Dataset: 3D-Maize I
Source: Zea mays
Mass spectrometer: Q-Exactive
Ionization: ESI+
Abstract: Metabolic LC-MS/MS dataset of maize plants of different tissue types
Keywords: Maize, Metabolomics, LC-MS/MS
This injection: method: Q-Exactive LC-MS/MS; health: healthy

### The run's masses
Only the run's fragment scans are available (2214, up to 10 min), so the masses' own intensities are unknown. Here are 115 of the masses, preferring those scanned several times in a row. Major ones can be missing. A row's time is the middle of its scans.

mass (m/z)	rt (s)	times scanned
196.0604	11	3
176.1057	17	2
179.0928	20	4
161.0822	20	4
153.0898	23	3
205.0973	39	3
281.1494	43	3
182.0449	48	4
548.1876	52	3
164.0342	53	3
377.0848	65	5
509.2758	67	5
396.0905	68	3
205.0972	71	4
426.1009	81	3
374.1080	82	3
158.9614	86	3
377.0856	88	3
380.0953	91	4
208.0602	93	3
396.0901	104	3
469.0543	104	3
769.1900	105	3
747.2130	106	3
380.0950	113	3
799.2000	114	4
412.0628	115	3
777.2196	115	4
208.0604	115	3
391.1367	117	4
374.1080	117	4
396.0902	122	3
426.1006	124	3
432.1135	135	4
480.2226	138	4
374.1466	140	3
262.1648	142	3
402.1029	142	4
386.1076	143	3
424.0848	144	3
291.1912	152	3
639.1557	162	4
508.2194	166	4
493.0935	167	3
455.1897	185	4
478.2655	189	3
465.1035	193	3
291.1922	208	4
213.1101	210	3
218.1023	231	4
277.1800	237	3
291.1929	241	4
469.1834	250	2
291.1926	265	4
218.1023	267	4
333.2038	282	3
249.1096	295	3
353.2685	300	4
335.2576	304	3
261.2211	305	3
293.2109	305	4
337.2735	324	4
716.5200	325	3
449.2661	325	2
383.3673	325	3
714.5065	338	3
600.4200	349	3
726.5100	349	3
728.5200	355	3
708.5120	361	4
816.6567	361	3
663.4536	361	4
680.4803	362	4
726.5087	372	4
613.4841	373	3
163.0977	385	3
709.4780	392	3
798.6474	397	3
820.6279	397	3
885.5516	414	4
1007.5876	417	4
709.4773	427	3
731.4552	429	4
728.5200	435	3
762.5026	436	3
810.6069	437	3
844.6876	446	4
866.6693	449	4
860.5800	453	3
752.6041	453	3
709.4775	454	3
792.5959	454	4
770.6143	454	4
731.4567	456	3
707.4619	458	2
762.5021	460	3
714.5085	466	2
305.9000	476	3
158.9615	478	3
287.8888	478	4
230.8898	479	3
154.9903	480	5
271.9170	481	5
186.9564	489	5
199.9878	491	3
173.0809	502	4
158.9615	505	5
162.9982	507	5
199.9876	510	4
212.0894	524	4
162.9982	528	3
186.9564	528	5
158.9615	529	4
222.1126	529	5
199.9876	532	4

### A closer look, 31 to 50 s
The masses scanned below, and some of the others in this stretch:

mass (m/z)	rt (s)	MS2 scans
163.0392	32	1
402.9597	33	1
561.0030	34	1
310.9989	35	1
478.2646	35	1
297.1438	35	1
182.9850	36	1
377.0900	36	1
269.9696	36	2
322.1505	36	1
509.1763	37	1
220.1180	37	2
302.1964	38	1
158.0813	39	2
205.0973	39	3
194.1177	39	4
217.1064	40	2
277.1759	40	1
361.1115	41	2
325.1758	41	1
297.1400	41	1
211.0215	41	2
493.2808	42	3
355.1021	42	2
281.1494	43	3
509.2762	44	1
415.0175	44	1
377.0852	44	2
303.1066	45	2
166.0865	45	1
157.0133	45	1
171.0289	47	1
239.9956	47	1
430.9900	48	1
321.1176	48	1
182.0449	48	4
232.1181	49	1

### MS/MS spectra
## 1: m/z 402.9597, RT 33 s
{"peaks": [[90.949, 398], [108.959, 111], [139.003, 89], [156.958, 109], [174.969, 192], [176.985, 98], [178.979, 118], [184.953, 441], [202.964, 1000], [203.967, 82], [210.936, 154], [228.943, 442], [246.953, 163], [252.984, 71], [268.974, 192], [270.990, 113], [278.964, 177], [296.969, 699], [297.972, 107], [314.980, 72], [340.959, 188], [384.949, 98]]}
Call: Reads as inorganic or metal-containing ion. Estimated probability 0.80.

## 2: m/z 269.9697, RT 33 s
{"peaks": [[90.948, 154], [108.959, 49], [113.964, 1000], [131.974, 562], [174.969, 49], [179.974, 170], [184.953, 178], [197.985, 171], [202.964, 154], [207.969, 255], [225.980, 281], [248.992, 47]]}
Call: Reads as inorganic or metal-containing ion. Estimated probability 0.80.

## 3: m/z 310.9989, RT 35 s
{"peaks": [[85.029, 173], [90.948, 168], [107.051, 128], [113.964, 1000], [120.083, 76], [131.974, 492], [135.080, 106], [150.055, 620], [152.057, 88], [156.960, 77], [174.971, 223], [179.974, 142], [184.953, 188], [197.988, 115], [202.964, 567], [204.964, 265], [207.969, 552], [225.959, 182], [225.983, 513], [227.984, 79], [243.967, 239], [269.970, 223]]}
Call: Reads as inorganic or metal-containing ion. Estimated probability 0.80.

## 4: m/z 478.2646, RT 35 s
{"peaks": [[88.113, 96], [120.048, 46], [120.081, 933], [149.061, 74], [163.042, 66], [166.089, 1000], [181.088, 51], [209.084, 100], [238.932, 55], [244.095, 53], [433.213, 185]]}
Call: Ion formula probably C22H40NO10+. This spectrum alone may not be enough to confirm it. Much of the strong signal is not assigned to this ion.

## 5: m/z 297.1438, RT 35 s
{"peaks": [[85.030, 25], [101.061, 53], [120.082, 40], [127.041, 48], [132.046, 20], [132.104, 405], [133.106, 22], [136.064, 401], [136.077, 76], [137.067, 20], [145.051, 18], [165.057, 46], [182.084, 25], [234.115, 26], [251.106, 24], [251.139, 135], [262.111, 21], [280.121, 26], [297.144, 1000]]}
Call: C14H21N2O5+; most likely C14H20N2O5 as [M+H]+. No structure assigned. This scan alone may not settle the call. Estimated probability 0.77.
Peaks: 136.064 C7H8N2O+•; 165.057 C12H7N+•; 251.139 C13H19N2O3+ (CH2O2 lost); 297.144 C14H21N2O5+ precursor

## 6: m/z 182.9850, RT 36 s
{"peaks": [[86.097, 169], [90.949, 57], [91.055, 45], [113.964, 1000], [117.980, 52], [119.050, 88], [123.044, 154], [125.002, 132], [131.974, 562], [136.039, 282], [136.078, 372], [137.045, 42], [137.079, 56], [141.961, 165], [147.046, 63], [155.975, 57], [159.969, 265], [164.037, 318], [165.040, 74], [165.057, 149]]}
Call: Likely iron adduct ion: FeC5H7N2O2+. Estimated probability 0.77.

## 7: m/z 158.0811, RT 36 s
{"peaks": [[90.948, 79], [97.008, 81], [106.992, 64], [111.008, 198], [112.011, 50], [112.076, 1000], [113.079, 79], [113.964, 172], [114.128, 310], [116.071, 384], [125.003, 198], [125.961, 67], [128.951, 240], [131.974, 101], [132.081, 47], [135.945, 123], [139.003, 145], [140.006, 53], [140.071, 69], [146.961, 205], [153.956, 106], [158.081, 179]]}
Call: Tentatively N-acetylproline, CC(=O)N1CCCC1C(=O)O or a related isomer (C7H11NO3, [M+H]+). Much of the strong signal is not assigned to this ion.

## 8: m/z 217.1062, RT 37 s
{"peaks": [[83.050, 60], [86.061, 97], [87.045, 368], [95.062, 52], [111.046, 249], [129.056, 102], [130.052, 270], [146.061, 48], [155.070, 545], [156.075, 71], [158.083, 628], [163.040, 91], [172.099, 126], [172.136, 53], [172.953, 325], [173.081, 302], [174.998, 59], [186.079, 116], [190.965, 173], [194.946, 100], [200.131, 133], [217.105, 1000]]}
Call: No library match. Formula: undetermined. By mass alone: 155.070 C8H11O3+, 87.045 C4H7O2+, 83.050 C5H7O+.

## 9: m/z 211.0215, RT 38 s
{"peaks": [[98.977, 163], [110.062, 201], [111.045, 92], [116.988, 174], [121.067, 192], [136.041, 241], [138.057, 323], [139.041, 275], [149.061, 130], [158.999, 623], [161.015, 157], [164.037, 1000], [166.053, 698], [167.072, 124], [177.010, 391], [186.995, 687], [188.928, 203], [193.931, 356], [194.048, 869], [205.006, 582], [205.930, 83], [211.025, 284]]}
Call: The ion is C7H8NaO6+. Another ion of the same compound would help confirm this. Much of the strong signal is not assigned to this ion.

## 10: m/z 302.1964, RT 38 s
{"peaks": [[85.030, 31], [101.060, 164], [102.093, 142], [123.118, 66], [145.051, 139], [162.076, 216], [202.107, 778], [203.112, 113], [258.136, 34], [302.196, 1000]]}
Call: Ion formula probably C15H28NO5+. This scan alone may not settle the call. Estimated probability 0.81.
Peaks: 85.030 C4H5O2+; 101.060 C5H9O2+; 162.076 C6H12NO4+; 202.107 C9H16NO4+; 302.196 C15H28NO5+ precursor

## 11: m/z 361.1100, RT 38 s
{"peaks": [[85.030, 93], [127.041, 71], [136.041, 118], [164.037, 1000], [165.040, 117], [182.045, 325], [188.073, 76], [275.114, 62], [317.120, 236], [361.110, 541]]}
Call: The ion is C13H22NaO10+. This scan alone may not settle the call. Much of the strong signal is not assigned to this ion.

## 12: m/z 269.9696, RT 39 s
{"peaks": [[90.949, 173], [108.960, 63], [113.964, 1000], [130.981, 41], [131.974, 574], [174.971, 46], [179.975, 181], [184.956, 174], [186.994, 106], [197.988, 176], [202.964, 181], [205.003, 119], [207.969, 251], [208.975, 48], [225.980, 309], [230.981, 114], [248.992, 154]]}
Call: Reads as inorganic or metal-containing ion. Estimated probability 0.80.

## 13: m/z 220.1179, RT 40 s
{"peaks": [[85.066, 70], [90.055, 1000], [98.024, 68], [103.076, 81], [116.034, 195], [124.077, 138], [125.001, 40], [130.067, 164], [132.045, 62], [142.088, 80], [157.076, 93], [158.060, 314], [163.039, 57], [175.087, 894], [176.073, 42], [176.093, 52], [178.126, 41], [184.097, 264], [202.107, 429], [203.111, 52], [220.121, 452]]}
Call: Tentatively pantothenic acid, CC(C)(CO)C(O)C(=O)NCCC(=O)O or a related isomer (C9H17NO5, [M+H]+). This scan alone may not settle the call. Estimated probability 0.64.
Peaks: 90.055 C3H8NO2+; 98.024 C4H4NO2+; 103.076 C5H11O2+; 116.034 C4H6NO3+; 132.045 C8H6NO+; 184.097 C9H14NO3+ (2 H2O lost); 202.107 C9H16NO4+ (H2O lost)
Possible structures for C9H17NO5 [M+H]+ (probability): pantothenic acid, CC(C)(CO)C(O)C(=O)NCCC(=O)O 0.23; none of these 0.77

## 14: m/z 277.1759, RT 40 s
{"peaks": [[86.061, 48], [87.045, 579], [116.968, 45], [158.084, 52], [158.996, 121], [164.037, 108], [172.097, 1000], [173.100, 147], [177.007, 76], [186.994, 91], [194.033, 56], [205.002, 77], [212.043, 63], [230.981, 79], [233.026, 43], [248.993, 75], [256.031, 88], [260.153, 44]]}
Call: Ion formula probably C12H25N2O5+. This scan alone may not settle the call. Estimated probability 0.88.
Peaks: 87.045 C4H7O2+; 172.097 C8H14NO3+

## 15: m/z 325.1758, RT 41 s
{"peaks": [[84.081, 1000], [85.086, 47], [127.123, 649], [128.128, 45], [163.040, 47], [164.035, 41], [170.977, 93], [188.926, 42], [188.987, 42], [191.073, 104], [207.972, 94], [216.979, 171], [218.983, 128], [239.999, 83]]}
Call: Ion formula probably C16H25N2O5+. Another ion of the same compound would help confirm this. Estimated probability 0.73.
Peaks: 84.081 C5H10N+; 127.123 C7H15N2+; 164.035 C8H6NO3+; 191.073 C14H9N+•

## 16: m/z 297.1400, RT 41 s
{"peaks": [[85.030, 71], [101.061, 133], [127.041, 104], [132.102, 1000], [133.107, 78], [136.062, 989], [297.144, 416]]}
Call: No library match. Formula: undetermined. By mass alone: 136.062 C5H6N5+, 132.102 C6H14NO2+.

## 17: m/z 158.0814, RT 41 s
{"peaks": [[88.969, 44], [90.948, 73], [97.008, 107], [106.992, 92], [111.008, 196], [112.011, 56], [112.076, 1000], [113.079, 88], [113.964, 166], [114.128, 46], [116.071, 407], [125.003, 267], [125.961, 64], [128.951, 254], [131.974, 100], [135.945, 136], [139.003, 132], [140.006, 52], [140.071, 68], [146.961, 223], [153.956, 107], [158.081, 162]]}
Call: Tentatively N-acetylproline, CC(=O)N1CCCC1C(=O)O or a related isomer (C7H11NO3, [M+H]+). Much of the strong signal is not assigned to this ion.

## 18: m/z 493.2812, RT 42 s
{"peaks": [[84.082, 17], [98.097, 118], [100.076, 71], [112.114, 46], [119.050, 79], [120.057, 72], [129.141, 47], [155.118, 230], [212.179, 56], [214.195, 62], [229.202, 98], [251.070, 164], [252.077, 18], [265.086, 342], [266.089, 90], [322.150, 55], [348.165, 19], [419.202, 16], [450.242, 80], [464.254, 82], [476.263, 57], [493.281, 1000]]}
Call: Tentatively O=C1C2c3cc(ccc3OC2c2ccc(O)cc2)C2CC(O)=NCCCN1CCCCNCCCN2 or a related isomer (C28H36N4O4, [M+H]+). Estimated probability 0.52.
Peaks: 84.082 C5H10N+; 98.097 C6H12N+; 100.076 C5H10NO+; 119.050 C8H7O+; 120.057 C8H8O+•; 155.118 C8H15N2O+; 229.202 C11H25N4O+; 251.070 C16H11O3+; 252.077 C14H10N3O2+; 265.086 C17H13O3+; 464.254 C27H34N3O4+ (CH3N lost); 493.281 C28H37N4O4+ precursor
Possible structures for C28H36N4O4 [M+H]+ (probability): O=C1C2c3cc(ccc3OC2c2ccc(O)cc2)C2CC(O)=NCCCN1CCCCNCCCN2 0.35; O=C1CC2NCCCNCCCCN(CCCN1)C(=O)C=Cc1ccc(O)c(c1)Oc1ccc2cc1 0.12; O=C1CC2NCCCNCCCCN(CCCN1)C(=O)C1c3c(cccc32)OC1c1ccc(O)cc1 0.11; O=C1CC2NCCCCNCCCN(CCCN1)C(=O)C1c3cc2ccc3OC1c1ccc(O)cc1 0.06; none of these 0.36

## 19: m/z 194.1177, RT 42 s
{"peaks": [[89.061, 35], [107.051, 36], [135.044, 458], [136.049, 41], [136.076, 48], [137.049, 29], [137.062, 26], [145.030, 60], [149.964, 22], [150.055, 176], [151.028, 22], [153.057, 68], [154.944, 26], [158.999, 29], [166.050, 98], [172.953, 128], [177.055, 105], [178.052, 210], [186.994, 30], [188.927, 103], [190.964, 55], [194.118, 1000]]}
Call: The ion is C11H16NO2+.

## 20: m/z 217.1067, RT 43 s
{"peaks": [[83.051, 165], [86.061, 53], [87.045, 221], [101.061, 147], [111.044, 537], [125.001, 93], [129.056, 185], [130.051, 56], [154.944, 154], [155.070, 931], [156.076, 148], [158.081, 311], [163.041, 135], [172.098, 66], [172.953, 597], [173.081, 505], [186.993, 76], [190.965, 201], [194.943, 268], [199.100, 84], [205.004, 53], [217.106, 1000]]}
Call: Ion formula probably C10H17O5+. This scan alone may not settle the call.

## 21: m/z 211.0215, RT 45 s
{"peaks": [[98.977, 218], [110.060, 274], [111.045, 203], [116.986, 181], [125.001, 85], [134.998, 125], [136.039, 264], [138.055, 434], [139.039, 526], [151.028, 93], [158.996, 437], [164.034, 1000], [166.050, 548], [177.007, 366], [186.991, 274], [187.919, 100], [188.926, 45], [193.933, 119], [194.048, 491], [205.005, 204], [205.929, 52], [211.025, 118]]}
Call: The ion is C7H8NaO6+. Another ion of the same compound would help confirm this. Much of the strong signal is not assigned to this ion.

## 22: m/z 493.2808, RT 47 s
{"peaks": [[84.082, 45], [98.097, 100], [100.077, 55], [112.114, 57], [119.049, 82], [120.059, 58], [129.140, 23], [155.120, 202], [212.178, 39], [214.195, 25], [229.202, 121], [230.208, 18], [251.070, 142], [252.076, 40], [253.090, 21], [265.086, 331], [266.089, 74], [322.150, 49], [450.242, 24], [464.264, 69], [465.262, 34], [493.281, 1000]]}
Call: Tentatively O=C1C2c3cc(ccc3OC2c2ccc(O)cc2)C2CC(O)=NCCCN1CCCCNCCCN2 or a related isomer (C28H36N4O4, [M+H]+). Estimated probability 0.51. Likely class: 2-arylbenzofuran flavonoids.
Peaks: 98.097 C6H12N+; 119.049 C8H7O+; 229.202 C11H25N4O+; 251.070 C16H11O3+; 252.076 C14H10N3O2+; 265.086 C17H13O3+; 450.242 C26H32N3O4+ (C2H5N lost); 465.262 C27H35N3O4+•; 493.281 C28H37N4O4+ precursor
Possible structures for C28H36N4O4 [M+H]+ (probability): O=C1C2c3cc(ccc3OC2c2ccc(O)cc2)C2CC(O)=NCCCN1CCCCNCCCN2 0.35; O=C1CC2NCCCNCCCCN(CCCN1)C(=O)C=Cc1ccc(O)c(c1)Oc1ccc2cc1 0.12; O=C1CC2NCCCNCCCCN(CCCN1)C(=O)C1c3c(cccc32)OC1c1ccc(O)cc1 0.11; O=C1CC2NCCCCNCCCN(CCCN1)C(=O)C1c3cc2ccc3OC1c1ccc(O)cc1 0.06; none of these 0.36

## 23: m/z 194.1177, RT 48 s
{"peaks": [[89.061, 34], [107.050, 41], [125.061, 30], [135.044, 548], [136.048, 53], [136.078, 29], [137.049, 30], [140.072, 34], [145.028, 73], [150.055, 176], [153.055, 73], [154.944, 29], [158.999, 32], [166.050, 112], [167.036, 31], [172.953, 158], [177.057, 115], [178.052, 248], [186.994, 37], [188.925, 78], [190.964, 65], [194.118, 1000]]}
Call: The ion is C11H16NO2+.

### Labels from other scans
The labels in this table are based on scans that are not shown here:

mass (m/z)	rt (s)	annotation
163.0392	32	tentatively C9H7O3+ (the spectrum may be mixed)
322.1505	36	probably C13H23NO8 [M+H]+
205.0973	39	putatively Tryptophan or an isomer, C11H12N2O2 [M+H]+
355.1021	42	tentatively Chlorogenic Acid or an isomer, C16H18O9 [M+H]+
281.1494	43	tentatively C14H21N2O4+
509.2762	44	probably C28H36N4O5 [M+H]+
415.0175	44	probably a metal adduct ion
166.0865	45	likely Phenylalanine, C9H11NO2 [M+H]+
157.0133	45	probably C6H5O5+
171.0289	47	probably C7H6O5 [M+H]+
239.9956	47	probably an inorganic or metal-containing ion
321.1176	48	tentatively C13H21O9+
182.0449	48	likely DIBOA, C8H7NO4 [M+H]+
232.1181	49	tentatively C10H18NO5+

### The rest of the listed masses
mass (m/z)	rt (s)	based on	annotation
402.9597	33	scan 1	probably an inorganic or metal-containing ion
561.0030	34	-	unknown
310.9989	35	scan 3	probably an inorganic or metal-containing ion
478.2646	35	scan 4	tentatively C22H40NO10+ (the spectrum may be mixed)
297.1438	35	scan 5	probably C14H20N2O5 [M+H]+
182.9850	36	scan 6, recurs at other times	probably an iron adduct ion (perhaps background, or a peak's tail)
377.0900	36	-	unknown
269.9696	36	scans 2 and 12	probably an inorganic or metal-containing ion
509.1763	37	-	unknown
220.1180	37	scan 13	tentatively pantothenic acid or an isomer, C9H17NO5 [M+H]+
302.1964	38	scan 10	tentatively C15H28NO5+
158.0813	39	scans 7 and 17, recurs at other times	tentatively N-acetylproline or an isomer, C7H11NO3 [M+H]+ (the spectrum may be mixed) (perhaps background, or a peak's tail)
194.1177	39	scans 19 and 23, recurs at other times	probably C11H16NO2+ (perhaps background, or a peak's tail)
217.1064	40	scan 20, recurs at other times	tentatively C10H17O5+ (perhaps background, or a peak's tail)
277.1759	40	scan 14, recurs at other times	tentatively C12H25N2O5+ (perhaps background, or a peak's tail)
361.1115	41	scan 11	probably C13H22NaO10+ (the spectrum may be mixed)
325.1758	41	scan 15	tentatively C16H25N2O5+
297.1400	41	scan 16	unknown
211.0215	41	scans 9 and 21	probably C7H8NaO6+ (the spectrum may be mixed)
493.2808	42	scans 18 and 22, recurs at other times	tentatively O=C1C2c3cc(ccc3OC2c2ccc(O)cc2)C2CC(O)=NCCCN1CCCCNCCCN2 or an isomer, C28H36N4O4 [M+H]+ (perhaps background, or a peak's tail)
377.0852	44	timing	probably [M+Na]+ of the molecule that gives 355.1021 (tentatively Chlorogenic Acid or an isomer)
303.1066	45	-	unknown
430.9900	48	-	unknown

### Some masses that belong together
- At 42 s, 2 masses probably come from one molecule, tentatively Chlorogenic Acid or an isomer (C16H18O9): 355.1021 [M+H]+ and 377.0852 [M+Na]+.